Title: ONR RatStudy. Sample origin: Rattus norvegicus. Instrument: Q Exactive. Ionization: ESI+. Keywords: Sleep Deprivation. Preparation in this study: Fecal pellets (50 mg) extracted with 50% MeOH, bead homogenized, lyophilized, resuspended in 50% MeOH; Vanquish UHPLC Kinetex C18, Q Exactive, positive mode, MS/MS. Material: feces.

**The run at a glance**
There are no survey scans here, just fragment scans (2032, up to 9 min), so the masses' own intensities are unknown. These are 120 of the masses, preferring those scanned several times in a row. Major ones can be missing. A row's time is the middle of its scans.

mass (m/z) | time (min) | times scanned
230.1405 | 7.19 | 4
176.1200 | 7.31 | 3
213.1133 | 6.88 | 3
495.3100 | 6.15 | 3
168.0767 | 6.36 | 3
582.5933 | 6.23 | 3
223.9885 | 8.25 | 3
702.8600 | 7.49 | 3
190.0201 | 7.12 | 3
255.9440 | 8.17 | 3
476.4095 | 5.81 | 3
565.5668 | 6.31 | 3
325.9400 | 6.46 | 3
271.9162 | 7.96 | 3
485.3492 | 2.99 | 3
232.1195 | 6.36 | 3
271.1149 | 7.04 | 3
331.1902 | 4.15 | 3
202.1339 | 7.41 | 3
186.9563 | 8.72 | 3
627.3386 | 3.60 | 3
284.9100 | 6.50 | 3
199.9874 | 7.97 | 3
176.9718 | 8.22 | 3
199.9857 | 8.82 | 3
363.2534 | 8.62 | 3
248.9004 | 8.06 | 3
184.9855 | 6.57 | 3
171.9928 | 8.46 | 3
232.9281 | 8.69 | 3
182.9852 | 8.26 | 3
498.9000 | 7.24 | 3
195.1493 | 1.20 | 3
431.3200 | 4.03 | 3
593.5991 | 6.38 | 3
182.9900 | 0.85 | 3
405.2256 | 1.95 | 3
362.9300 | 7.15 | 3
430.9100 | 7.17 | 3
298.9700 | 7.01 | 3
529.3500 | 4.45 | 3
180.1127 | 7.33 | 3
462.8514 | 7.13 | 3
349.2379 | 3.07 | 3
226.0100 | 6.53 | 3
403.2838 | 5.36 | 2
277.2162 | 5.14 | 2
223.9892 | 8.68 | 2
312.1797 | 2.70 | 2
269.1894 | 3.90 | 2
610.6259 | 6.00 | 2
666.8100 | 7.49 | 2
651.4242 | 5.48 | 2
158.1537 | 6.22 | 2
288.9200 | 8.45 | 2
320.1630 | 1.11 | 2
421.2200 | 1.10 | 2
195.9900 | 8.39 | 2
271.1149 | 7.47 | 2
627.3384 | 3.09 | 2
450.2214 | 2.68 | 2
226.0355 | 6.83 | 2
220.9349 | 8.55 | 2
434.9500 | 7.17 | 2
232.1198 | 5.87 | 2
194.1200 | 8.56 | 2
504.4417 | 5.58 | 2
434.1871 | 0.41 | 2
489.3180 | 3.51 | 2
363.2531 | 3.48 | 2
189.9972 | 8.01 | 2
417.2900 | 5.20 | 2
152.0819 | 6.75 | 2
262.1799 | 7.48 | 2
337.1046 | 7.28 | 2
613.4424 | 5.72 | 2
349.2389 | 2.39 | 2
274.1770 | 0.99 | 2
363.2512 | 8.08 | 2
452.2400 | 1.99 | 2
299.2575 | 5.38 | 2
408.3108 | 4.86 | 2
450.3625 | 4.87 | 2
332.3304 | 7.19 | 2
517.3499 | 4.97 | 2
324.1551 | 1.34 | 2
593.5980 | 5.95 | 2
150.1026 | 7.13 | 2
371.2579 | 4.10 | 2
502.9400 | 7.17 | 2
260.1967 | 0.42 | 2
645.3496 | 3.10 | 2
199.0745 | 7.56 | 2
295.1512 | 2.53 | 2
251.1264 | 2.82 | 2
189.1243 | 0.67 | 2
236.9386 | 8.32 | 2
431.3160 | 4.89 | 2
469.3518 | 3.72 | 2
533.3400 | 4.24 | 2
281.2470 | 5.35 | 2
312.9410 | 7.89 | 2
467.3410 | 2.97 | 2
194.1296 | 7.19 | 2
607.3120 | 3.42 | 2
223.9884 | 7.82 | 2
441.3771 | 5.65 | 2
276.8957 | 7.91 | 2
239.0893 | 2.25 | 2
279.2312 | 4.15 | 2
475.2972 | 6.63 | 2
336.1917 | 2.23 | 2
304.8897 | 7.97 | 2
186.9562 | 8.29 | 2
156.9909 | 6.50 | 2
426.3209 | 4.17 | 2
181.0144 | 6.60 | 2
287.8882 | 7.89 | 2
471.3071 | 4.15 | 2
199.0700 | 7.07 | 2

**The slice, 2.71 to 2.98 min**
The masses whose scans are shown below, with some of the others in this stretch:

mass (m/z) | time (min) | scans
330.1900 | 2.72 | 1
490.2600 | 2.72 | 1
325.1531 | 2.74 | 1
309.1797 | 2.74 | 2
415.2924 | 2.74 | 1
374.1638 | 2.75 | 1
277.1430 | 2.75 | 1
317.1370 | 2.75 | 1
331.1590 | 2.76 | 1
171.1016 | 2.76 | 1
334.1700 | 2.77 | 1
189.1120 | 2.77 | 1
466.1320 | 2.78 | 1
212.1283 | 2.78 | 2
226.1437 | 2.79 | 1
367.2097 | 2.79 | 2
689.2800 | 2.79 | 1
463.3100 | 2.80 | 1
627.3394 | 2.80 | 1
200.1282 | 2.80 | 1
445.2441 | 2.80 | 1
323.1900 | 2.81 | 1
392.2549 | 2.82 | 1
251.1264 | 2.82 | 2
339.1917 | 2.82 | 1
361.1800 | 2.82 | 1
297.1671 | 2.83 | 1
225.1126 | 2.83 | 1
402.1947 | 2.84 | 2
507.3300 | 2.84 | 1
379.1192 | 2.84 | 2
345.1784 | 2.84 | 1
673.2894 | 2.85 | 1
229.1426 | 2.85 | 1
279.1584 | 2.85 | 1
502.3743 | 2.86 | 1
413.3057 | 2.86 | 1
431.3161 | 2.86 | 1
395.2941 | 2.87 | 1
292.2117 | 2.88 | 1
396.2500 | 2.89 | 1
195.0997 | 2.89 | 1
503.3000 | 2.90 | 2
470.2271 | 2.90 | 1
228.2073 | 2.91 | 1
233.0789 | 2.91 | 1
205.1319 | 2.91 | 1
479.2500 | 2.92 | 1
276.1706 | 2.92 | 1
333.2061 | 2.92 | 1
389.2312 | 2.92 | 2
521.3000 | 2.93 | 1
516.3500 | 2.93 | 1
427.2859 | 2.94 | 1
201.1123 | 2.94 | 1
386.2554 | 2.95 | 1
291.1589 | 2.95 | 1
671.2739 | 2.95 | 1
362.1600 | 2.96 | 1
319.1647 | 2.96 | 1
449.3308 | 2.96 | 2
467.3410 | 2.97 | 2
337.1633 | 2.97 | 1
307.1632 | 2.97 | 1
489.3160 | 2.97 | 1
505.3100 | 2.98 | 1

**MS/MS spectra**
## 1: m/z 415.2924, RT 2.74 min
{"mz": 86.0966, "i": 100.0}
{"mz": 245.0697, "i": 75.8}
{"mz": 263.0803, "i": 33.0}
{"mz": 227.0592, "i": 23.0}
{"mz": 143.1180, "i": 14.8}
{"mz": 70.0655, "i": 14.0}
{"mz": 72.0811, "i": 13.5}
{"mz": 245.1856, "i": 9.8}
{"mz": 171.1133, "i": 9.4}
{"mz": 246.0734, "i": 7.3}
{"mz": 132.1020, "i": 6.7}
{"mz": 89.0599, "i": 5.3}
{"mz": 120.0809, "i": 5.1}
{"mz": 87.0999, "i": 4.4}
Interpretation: Likely formula C20H38N4O5 ([M+H]+, ion C20H39N4O5+).
Peak assignments:
- 70.0655 = C4H8N+
- 72.0811 = C4H10N+
- 86.0966 = C5H12N+
- 120.0809 = C8H10N+
- 132.1020 = C6H14NO2+
- 143.1180 = C7H15N2O+
- 171.1133 = C8H15N2O2+
- 245.1856 = C12H25N2O3+

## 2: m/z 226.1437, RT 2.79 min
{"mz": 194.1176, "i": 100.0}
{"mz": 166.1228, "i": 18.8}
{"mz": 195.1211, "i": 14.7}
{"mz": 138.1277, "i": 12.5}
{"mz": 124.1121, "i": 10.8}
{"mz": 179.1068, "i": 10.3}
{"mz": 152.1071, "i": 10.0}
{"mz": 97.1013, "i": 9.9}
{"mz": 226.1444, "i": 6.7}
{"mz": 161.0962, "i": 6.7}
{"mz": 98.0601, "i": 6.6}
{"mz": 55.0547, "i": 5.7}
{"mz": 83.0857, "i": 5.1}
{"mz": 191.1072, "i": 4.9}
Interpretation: Ion formula C12H20NO3+; adduct and structure open.
Peak assignments:
- 55.0547 = C4H7+
- 83.0857 = C6H11+
- 97.1013 = C7H13+
- 98.0601 = C5H8NO+
- 124.1121 = C8H14N+
- 138.1277 = C9H16N+
- 152.1071 = C9H14NO+
- 161.0962 = C11H13O+
- 166.1228 = C10H16NO+
- 179.1068 = C11H15O2+
- 191.1072 = C12H15O2+
- 194.1176 = C11H16NO2+
- 226.1444 = C12H20NO3+ (precursor)

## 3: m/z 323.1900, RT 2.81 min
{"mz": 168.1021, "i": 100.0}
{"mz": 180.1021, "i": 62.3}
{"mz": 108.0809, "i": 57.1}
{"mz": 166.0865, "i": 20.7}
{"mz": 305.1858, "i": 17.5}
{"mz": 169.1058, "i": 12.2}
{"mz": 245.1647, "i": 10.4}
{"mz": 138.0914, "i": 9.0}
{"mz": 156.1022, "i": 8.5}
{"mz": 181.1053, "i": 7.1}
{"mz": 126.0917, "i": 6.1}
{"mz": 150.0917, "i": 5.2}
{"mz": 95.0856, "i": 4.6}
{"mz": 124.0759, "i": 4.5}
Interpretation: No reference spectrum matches. No formula scored well. By mass alone: 150.0917 C9H12NO+, 126.0917 C7H12NO+, 108.0809 C7H10N+.

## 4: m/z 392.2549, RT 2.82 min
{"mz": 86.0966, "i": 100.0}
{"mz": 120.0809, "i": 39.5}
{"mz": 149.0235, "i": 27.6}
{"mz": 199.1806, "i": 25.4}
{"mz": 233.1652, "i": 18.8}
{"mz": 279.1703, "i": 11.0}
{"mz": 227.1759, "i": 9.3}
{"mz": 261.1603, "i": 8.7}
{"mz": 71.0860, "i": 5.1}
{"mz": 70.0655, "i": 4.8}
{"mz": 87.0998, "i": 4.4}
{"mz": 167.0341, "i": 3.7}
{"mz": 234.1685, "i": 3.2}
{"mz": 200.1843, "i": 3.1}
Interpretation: [M+H]+ of C21H33N3O4; a weak lead is Leu-Leu-Phe, CC(C)CC(N)C(=O)NC(CC(C)C)C(=O)NC(Cc1ccccc1)C(=O)O or something close to it.
Peak assignments:
- 70.0655 = C4H8N+
- 71.0860 = C5H11+
- 86.0966 = C5H12N+
- 120.0809 = C8H10N+
- 149.0235 = C8H5O3+
- 199.1806 = C11H23N2O+
- 227.1759 = C12H23N2O2+
- 233.1652 = C14H21N2O+
- 261.1603 = C15H21N2O2+
- 279.1703 = C15H23N2O3+
Structure candidates for C21H33N3O4 [M+H]+, most likely first:
- Leu-Leu-Phe, CC(C)CC(N)C(=O)NC(CC(C)C)C(=O)NC(Cc1ccccc1)C(=O)O, p=0.23
- Leu-Ile-Phe, CCC(C)C(NC(=O)C(N)CC(C)C)C(=O)NC(Cc1ccccc1)C(=O)O, p=0.10
- Ile-Leu-Phe, CCC(C)C(N)C(=O)NC(CC(C)C)C(=O)NC(Cc1ccccc1)C(=O)O, p=0.06
- Ile-Ile-Phe, CCC(C)C(N)C(=O)NC(C(=O)NC(Cc1ccccc1)C(=O)O)C(C)CC, p=0.06
- other, p=0.55

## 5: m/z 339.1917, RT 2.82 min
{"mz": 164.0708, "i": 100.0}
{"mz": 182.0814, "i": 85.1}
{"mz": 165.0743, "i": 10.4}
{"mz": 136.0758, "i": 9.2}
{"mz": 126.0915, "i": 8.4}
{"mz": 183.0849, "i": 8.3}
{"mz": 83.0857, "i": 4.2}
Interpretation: Tentative composition C20H28NaO3+. This ion alone may not settle the call. Much of the strong signal is not assigned to this ion.

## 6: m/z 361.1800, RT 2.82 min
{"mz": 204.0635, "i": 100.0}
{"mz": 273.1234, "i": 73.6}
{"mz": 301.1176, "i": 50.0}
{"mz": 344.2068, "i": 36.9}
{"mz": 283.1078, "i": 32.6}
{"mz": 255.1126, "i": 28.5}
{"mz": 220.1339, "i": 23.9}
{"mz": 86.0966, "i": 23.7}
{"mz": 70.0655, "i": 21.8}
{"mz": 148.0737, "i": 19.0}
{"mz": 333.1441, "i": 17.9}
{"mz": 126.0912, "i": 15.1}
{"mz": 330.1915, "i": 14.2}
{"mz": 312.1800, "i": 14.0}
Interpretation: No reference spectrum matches. No formula scored well. By mass alone: 86.0966 C5H12N+, 70.0655 C4H8N+. Possible markers: 86.0966 (leucine or isoleucine immonium), 70.0655 (proline immonium).

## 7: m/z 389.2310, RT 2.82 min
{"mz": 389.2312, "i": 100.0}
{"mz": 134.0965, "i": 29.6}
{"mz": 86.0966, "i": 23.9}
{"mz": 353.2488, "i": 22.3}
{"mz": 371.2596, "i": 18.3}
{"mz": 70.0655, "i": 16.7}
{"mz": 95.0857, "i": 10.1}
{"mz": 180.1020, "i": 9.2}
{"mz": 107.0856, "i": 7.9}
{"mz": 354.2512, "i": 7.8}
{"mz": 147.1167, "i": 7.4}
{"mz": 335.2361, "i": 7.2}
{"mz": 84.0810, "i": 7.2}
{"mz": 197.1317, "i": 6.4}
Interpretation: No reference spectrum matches. No formula scored well. By mass alone: 147.1167 C11H15+, 134.0965 C9H12N+, 107.0856 C8H11+, 95.0857 C7H11+, 86.0966 C5H12N+, 84.0810 C5H10N+, 70.0655 C4H8N+. Possible markers: 86.0966 (leucine or isoleucine immonium), 84.0810 (lysine or pipecolate immonium), 70.0655 (proline immonium).

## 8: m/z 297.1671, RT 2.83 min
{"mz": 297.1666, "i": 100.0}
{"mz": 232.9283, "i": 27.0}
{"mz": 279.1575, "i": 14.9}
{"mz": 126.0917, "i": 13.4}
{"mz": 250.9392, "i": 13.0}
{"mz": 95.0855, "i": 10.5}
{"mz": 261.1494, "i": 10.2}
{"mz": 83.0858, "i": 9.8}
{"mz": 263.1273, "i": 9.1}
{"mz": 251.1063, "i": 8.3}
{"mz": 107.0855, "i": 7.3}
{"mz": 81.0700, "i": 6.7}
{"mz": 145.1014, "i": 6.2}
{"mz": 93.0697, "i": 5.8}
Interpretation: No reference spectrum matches. No formula scored well. Neutral losses: H2O to 279.1575. By mass alone: 145.1014 C11H13+, 126.0917 C7H12NO+, 107.0855 C8H11+, 95.0855 C7H11+, 93.0697 C7H9+, 83.0858 C6H11+, 81.0700 C6H9+.

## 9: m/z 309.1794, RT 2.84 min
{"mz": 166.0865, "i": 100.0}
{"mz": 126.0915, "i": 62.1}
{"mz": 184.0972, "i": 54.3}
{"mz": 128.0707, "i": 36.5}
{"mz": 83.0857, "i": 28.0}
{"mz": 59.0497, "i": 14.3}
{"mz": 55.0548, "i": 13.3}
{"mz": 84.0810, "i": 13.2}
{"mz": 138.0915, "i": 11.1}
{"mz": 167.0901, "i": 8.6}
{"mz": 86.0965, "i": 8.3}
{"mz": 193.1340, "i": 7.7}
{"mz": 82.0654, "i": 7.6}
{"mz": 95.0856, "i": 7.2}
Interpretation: Tentative composition C16H25N2O4+.
Peak assignments:
- 55.0548 = C4H7+
- 59.0497 = C3H7O+
- 82.0654 = C5H8N+
- 83.0857 = C6H11+
- 84.0810 = C5H10N+
- 86.0965 = C5H12N+
- 95.0856 = C7H11+
- 126.0915 = C7H12NO+
- 128.0707 = C6H10NO2+
- 138.0915 = C8H12NO+
- 166.0865 = C9H12NO2+
- 184.0972 = C9H14NO3+
- 193.1340 = C11H17N2O+

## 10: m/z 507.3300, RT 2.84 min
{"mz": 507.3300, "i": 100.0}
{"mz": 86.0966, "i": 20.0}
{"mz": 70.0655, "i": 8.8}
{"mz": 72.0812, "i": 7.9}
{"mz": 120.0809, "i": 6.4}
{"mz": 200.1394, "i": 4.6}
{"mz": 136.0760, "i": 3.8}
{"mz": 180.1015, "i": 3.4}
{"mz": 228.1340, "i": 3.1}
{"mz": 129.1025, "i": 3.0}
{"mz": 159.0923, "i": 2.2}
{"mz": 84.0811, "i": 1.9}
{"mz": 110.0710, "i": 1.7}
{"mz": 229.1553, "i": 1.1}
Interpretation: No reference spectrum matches. No formula scored well. By mass alone: 136.0760 C8H10NO+, 120.0809 C8H10N+, 110.0710 C5H8N3+, 86.0966 C5H12N+, 84.0811 C5H10N+, 72.0812 C4H10N+, 70.0655 C4H8N+. Possible markers: 136.0760 (tyrosine immonium), 120.0809 (phenylalanine immonium), 86.0966 (leucine or isoleucine immonium).

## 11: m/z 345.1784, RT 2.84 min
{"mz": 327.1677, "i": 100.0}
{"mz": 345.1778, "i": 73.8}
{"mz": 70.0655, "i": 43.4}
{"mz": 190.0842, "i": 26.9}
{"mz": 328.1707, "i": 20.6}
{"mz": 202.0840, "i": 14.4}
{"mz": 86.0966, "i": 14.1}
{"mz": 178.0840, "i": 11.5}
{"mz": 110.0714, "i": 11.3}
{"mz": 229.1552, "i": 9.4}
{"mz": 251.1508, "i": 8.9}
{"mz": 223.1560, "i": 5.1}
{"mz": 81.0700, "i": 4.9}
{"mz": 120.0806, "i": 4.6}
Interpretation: Tentative composition C14H25N4O6+. This spectrum alone may not be enough to confirm it.
Peak assignments:
- 70.0655 = C4H8N+
- 81.0700 = C6H9+
- 86.0966 = C5H12N+
- 110.0714 = C5H8N3+
- 120.0806 = C8H10N+
- 223.1560 = C11H19N4O+
- 229.1552 = C11H21N2O3+
- 251.1508 = C12H19N4O2+
- 327.1677 = C14H23N4O5+
- 345.1778 = C14H25N4O6+ (precursor)

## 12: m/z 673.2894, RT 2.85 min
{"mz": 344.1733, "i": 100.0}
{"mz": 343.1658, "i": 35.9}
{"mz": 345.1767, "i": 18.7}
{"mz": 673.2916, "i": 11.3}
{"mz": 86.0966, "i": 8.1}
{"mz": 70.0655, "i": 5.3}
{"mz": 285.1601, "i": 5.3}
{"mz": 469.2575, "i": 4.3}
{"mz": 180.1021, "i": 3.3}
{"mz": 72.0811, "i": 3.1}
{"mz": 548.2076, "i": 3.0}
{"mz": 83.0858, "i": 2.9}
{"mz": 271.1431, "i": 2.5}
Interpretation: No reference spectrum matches. No formula scored well. By mass alone: 86.0966 C5H12N+, 70.0655 C4H8N+.

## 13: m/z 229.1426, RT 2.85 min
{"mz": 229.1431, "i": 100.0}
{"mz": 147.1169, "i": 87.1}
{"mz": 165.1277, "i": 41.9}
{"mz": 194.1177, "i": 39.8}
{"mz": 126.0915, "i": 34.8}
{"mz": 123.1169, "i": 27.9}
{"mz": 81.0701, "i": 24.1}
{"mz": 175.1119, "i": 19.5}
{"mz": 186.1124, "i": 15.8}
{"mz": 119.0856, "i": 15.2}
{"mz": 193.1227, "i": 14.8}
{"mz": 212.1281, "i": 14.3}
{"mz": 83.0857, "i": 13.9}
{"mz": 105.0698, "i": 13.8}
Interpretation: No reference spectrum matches. No formula scored well. Neutral losses: 2 H2O to 193.1227, 3 H2O to 175.1119, CH2O2 + H2O to 165.1277, C6H10O4 to 83.0857. By mass alone: 123.1169 C9H15+, 83.0857 C6H11+, 81.0701 C6H9+.

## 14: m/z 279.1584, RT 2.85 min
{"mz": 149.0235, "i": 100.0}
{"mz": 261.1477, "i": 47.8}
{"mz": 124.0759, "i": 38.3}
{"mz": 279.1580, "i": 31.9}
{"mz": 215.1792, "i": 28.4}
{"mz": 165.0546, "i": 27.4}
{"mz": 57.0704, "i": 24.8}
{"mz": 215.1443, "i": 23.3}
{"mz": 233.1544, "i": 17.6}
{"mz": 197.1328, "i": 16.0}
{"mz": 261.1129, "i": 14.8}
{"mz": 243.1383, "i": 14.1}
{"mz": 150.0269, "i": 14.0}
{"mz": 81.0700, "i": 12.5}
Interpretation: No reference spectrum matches. No formula scored well. Neutral losses: H2O to 261.1477, 2 H2O to 243.1383. By mass alone: 81.0700 C6H9+, 57.0704 C4H9+.

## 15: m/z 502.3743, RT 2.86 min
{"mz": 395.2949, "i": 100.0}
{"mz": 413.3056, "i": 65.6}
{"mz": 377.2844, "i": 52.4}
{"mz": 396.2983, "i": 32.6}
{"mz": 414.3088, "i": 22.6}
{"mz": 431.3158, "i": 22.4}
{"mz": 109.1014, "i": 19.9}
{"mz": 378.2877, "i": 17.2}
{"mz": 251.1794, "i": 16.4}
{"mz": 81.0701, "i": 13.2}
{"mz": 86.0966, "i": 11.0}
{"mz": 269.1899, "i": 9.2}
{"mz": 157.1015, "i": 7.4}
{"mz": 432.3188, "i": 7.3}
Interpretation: Likely formula C27H48O7 ([M+NH4]+, ion C27H52NO7+).

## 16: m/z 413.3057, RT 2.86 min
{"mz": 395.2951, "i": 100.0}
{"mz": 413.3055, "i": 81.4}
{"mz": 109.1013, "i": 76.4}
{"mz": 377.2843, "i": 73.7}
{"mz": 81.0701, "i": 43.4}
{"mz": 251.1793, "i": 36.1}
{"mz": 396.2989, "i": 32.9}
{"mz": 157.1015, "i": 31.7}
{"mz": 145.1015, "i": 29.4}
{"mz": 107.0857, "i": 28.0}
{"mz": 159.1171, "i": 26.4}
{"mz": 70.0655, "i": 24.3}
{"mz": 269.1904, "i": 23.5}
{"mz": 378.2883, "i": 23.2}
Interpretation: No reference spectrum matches. No formula scored well. Neutral losses: H2O to 395.2951, 2 H2O to 377.2843. By mass alone: 159.1171 C12H15+, 157.1015 C12H13+, 145.1015 C11H13+, 109.1013 C8H13+, 107.0857 C8H11+, 81.0701 C6H9+, 70.0655 C4H8N+. Possible markers: 70.0655 (proline immonium).

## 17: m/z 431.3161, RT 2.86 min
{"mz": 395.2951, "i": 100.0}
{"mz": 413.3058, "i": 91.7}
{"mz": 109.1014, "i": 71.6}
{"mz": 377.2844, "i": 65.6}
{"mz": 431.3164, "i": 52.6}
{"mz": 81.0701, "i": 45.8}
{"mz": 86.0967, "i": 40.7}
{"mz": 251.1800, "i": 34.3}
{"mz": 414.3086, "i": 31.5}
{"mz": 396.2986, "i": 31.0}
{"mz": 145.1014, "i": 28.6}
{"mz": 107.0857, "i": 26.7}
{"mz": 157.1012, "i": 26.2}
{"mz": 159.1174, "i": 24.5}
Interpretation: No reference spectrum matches. No formula scored well. Neutral losses: H2O to 413.3058, 2 H2O to 395.2951, 3 H2O to 377.2844. By mass alone: 159.1174 C12H15+, 157.1012 C12H13+, 145.1014 C11H13+, 109.1014 C8H13+, 107.0857 C8H11+, 86.0967 C5H12N+, 81.0701 C6H9+. Possible markers: 86.0967 (leucine or isoleucine immonium).

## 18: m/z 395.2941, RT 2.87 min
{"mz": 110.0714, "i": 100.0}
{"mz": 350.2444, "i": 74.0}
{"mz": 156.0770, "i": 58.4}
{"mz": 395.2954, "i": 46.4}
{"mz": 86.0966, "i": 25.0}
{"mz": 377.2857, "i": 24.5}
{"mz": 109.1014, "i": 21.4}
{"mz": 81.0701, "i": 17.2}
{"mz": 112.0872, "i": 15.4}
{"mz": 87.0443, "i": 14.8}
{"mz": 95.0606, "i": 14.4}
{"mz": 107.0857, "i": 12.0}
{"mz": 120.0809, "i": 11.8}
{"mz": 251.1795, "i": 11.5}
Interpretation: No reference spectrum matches. No formula scored well. By mass alone: 120.0809 C8H10N+, 109.1014 C8H13+, 107.0857 C8H11+, 95.0606 C5H7N2+, 87.0443 C4H7O2+, 86.0966 C5H12N+, 81.0701 C6H9+. Possible markers: 86.0966 (leucine or isoleucine immonium).

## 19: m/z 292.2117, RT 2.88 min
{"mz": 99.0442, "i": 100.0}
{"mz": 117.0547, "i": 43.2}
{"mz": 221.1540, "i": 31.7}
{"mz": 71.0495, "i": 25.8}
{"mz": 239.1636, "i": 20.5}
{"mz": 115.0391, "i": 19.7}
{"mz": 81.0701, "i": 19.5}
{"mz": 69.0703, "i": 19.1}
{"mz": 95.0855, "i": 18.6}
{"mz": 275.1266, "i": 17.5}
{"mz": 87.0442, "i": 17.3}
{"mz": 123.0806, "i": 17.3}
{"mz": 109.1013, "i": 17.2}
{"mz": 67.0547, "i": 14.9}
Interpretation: A weak lead: FA 14:1;O3, C14H26O5, [M+NH4]+.
Peak assignments:
- 67.0547 = C5H7+
- 69.0703 = C5H9+
- 71.0495 = C4H7O+
- 81.0701 = C6H9+
- 87.0442 = C4H7O2+
- 95.0855 = C7H11+
- 99.0442 = C5H7O2+
- 109.1013 = C8H13+
- 115.0391 = C5H7O3+
- 117.0547 = C5H9O3+
- 123.0806 = C8H11O+
- 221.1540 = C14H21O2+
- 239.1636 = C14H23O3+

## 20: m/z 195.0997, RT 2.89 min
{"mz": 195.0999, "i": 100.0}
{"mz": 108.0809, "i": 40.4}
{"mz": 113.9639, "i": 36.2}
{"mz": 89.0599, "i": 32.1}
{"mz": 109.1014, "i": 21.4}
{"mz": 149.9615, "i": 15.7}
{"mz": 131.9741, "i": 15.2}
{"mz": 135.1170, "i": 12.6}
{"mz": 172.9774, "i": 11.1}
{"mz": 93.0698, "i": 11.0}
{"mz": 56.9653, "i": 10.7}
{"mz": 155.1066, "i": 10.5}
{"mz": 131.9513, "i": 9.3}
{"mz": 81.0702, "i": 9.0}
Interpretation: Tentative composition C9H16NaO3+. This spectrum alone may not be enough to confirm it.

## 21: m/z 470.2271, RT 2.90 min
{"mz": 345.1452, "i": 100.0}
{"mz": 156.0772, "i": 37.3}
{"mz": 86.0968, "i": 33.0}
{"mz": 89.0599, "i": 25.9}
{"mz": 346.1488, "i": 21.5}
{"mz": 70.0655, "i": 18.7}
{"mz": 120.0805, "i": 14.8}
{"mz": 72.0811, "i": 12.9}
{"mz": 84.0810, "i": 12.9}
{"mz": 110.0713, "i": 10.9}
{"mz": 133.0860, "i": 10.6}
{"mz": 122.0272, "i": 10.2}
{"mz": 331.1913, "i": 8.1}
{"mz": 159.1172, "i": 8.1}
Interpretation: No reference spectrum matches. No formula scored well. By mass alone: 159.1172 C12H15+, 120.0805 C8H10N+, 89.0599 C4H9O2+, 86.0968 C5H12N+, 84.0810 C5H10N+, 72.0811 C4H10N+, 70.0655 C4H8N+. Possible markers: 89.0599 (polyethylene glycol unit), 86.0968 (leucine or isoleucine immonium), 70.0655 (proline immonium).

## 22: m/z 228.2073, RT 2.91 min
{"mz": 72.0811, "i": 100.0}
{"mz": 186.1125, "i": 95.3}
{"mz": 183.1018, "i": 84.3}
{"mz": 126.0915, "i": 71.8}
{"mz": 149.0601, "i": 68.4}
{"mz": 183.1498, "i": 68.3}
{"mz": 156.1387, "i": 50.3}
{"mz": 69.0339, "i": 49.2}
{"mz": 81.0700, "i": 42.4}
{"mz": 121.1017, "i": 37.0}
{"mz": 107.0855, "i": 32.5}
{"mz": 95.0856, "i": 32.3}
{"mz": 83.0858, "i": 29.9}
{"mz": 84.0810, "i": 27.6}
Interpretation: Tentative composition C12H26N3O+. A better scan would help confirm this.
Peak assignments:
- 69.0339 = C4H5O+
- 72.0811 = C4H10N+
- 81.0700 = C6H9+
- 83.0858 = C6H11+
- 84.0810 = C5H10N+
- 95.0856 = C7H11+
- 107.0855 = C8H11+
- 121.1017 = C9H13+
- 126.0915 = C7H12NO+
- 156.1387 = C9H18NO+
- 183.1498 = C10H19N2O+

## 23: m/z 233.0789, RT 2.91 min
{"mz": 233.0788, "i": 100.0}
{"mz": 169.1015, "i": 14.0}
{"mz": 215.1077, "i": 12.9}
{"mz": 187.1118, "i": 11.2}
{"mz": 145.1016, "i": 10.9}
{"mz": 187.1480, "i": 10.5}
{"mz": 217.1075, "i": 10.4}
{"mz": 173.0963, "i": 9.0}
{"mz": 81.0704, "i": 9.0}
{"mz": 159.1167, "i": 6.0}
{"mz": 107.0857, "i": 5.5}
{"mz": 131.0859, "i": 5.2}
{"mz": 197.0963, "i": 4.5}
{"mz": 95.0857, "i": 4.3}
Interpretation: Tentative composition C11H14NaO4+. A better scan would help confirm this.

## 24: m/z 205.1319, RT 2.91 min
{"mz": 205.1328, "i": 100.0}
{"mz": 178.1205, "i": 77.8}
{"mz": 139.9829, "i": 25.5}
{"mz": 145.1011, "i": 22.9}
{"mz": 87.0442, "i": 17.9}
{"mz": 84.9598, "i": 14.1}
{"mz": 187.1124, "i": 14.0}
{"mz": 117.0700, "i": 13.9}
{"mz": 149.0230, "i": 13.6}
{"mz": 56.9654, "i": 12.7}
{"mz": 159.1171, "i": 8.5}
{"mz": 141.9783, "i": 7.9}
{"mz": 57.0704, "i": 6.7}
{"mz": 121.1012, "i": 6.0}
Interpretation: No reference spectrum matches. No formula scored well. Neutral losses: HCN to 178.1205. By mass alone: 159.1171 C12H15+, 145.1011 C11H13+, 121.1012 C9H13+, 117.0700 C9H9+, 57.0704 C4H9+.

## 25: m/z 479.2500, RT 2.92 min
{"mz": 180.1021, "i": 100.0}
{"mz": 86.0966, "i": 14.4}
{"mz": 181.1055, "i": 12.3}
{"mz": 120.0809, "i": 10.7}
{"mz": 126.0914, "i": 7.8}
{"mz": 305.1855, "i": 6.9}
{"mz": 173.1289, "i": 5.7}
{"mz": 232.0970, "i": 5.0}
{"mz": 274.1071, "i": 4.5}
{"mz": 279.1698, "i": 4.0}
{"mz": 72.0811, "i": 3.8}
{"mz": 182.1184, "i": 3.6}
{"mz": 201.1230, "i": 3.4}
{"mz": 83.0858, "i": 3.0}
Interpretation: Tentative composition C23H35N4O7+. This spectrum alone may not be enough to confirm it.
Peak assignments:
- 86.0966 = C5H12N+
- 120.0809 = C8H10N+
- 126.0914 = C7H12NO+
- 173.1289 = C8H17N2O2+
- 180.1021 = C10H14NO2+
- 232.0970 = C13H14NO3+
- 274.1071 = C15H16NO4+
- 305.1855 = C17H25N2O3+

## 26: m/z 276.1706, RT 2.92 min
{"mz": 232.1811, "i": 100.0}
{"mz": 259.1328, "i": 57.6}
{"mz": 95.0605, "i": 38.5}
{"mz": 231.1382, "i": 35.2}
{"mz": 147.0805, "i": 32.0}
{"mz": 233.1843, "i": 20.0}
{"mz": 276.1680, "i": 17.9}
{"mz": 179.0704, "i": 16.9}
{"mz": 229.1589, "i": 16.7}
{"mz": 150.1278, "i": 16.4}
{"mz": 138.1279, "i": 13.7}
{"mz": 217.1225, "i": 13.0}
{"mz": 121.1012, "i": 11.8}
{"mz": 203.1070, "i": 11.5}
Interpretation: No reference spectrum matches. Candidate ion formulas, none certain: C15H22N3O2+, score 0.72. Top candidate: [M+H]+ of C15H21N3O2. Under C15H22N3O2+: peaks explained: 232.1811 C14H22N3+, 217.1225 C14H17O2+, 203.1070 C13H15O2+, 150.1278 C10H16N+, 147.0805 C10H11O+, 138.1279 C9H16N+, 121.1012 C9H13+, 95.0605 C5H7N2+. Neutral losses: CO2 to 232.1811.

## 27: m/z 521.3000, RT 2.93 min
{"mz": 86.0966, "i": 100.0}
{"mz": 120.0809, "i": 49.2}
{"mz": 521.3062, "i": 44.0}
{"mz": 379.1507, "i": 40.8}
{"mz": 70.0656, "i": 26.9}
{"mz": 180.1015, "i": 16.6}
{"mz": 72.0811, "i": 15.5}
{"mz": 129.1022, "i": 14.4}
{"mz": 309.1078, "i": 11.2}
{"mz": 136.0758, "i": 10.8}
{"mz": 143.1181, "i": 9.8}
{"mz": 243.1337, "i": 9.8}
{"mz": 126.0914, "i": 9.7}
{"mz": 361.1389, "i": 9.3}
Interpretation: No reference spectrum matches. No formula scored well. By mass alone: 120.0809 C8H10N+, 86.0966 C5H12N+, 72.0811 C4H10N+, 70.0656 C4H8N+. Possible markers: 120.0809 (phenylalanine immonium), 86.0966 (leucine or isoleucine immonium), 70.0656 (proline immonium).

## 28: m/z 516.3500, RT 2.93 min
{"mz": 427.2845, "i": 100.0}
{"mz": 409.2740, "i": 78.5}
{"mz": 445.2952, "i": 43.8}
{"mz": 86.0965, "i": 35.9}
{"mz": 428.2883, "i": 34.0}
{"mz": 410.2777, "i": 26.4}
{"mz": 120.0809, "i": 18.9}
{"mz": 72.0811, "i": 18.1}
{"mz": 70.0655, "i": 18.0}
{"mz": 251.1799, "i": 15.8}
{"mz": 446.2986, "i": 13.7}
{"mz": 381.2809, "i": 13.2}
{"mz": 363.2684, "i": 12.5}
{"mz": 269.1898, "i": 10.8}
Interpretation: Tentative composition C27H50NO8+. A better scan would help confirm this.
Peak assignments:
- 251.1799 = C19H23+
- 269.1898 = C19H25O+
- 381.2809 = C26H37O2+
- 427.2845 = C27H39O4+
- 445.2952 = C27H41O5+

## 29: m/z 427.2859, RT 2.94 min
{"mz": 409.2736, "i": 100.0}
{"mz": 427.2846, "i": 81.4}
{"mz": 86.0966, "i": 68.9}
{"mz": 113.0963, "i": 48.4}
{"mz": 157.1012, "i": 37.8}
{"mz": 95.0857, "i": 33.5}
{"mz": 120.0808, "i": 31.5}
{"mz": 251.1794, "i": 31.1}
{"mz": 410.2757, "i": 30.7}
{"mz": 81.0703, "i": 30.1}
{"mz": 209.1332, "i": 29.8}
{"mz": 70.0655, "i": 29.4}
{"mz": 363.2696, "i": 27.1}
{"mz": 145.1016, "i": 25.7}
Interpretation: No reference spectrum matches. No formula scored well. Neutral losses: CH2O2 + H2O to 363.2696. By mass alone: 157.1012 C12H13+, 145.1016 C11H13+, 120.0808 C8H10N+, 113.0963 C7H13O+, 95.0857 C7H11+, 86.0966 C5H12N+, 81.0703 C6H9+, 70.0655 C4H8N+. Possible markers: 120.0808 (phenylalanine immonium), 86.0966 (leucine or isoleucine immonium), 70.0655 (proline immonium).

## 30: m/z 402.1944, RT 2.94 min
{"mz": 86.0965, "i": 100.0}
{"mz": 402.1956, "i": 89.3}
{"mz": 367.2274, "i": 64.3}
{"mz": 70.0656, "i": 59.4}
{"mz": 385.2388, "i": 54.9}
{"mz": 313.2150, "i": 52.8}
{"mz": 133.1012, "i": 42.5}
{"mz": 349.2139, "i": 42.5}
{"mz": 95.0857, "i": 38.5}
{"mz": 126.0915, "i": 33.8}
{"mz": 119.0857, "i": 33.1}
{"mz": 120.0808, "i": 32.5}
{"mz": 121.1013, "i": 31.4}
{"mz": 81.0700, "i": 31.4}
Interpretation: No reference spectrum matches. Candidate ion formulas, none certain: C22H29ClN3O2+, score 0.34. By mass alone: 133.1012 C10H13+, 121.1013 C9H13+, 120.0808 C8H10N+, 119.0857 C9H11+, 95.0857 C7H11+, 86.0965 C5H12N+, 81.0700 C6H9+, 70.0656 C4H8N+. Possible markers: 120.0808 (phenylalanine immonium), 86.0965 (leucine or isoleucine immonium), 70.0656 (proline immonium).

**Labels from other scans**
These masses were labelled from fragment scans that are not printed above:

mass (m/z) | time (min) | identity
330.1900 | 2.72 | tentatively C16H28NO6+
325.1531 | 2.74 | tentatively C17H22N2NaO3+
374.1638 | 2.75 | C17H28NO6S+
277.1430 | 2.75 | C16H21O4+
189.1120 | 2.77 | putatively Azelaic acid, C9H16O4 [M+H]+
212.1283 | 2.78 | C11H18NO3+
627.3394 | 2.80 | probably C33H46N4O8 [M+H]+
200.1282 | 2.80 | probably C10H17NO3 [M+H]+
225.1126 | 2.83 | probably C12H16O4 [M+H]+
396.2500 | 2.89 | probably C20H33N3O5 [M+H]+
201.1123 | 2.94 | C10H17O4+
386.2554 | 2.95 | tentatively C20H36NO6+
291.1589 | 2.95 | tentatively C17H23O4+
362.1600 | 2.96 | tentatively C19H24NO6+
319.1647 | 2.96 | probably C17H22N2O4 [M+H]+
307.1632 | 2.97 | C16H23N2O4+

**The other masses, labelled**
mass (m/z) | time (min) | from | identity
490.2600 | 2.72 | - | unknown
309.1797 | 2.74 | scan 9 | tentatively C16H25N2O4+
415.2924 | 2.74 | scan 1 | probably C20H38N4O5 [M+H]+
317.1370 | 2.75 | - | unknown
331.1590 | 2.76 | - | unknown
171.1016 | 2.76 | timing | probably [M+H-H2O]+ of the molecule that gives 189.1120 (putatively Azelaic acid)
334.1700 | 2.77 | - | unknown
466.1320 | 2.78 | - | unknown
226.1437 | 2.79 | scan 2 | C12H20NO3+
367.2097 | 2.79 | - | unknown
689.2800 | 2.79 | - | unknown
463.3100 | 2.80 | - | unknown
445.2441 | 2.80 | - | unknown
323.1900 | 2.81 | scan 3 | unknown
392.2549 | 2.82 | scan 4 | tentatively Leu-Leu-Phe or an isomer, C21H33N3O4 [M+H]+
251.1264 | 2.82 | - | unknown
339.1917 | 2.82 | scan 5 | tentatively C20H28NaO3+ (the spectrum may be mixed)
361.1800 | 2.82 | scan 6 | unknown
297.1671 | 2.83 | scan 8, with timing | probably [M+Na]+ of the molecule that gives 292.2117 (tentatively FA 14:1;O3)
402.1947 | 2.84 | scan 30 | unknown
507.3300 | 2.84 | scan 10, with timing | probably [M+Na]+ of the molecule that gives 502.3743 (C27H48O7)
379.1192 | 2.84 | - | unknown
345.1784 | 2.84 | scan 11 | tentatively C14H25N4O6+
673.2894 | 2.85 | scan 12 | unknown
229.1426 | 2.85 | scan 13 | unknown
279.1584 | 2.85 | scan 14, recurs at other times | unknown (perhaps background, or a peak's tail)
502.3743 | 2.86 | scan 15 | probably C27H48O7 [M+NH4]+
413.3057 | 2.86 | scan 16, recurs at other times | unknown (perhaps background, or a peak's tail)
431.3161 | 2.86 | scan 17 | unknown
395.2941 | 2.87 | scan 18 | unknown
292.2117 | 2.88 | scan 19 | tentatively FA 14:1;O3, C14H26O5 [M+NH4]+
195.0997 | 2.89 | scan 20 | tentatively C9H16NaO3+
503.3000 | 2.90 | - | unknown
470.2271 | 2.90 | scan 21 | unknown
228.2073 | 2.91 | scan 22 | tentatively C12H26N3O+
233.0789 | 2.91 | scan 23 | tentatively C11H14NaO4+
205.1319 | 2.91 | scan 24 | unknown
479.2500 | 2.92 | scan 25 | tentatively C23H35N4O7+
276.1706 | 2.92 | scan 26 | unknown
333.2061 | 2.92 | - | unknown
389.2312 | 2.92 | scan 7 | unknown
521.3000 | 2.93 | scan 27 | unknown
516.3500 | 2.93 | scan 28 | tentatively C27H50NO8+
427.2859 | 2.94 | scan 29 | unknown
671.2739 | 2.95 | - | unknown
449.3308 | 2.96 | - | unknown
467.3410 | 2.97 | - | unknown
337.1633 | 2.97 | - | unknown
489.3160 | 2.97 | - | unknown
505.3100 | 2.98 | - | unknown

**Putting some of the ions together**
- At 2.77 min, 2 masses probably come from one molecule, putatively Azelaic acid (C9H16O4): 189.1120 [M+H]+ and 171.1016 [M+H-H2O]+.
- At 2.86 min, 2 masses probably come from one molecule, C27H48O7: 502.3743 [M+NH4]+ and 507.3300 [M+Na]+.
- At 2.88 min, 2 masses probably come from one molecule, tentatively FA 14:1;O3 (C14H26O5): 292.2117 [M+NH4]+ and 297.1671 [M+Na]+.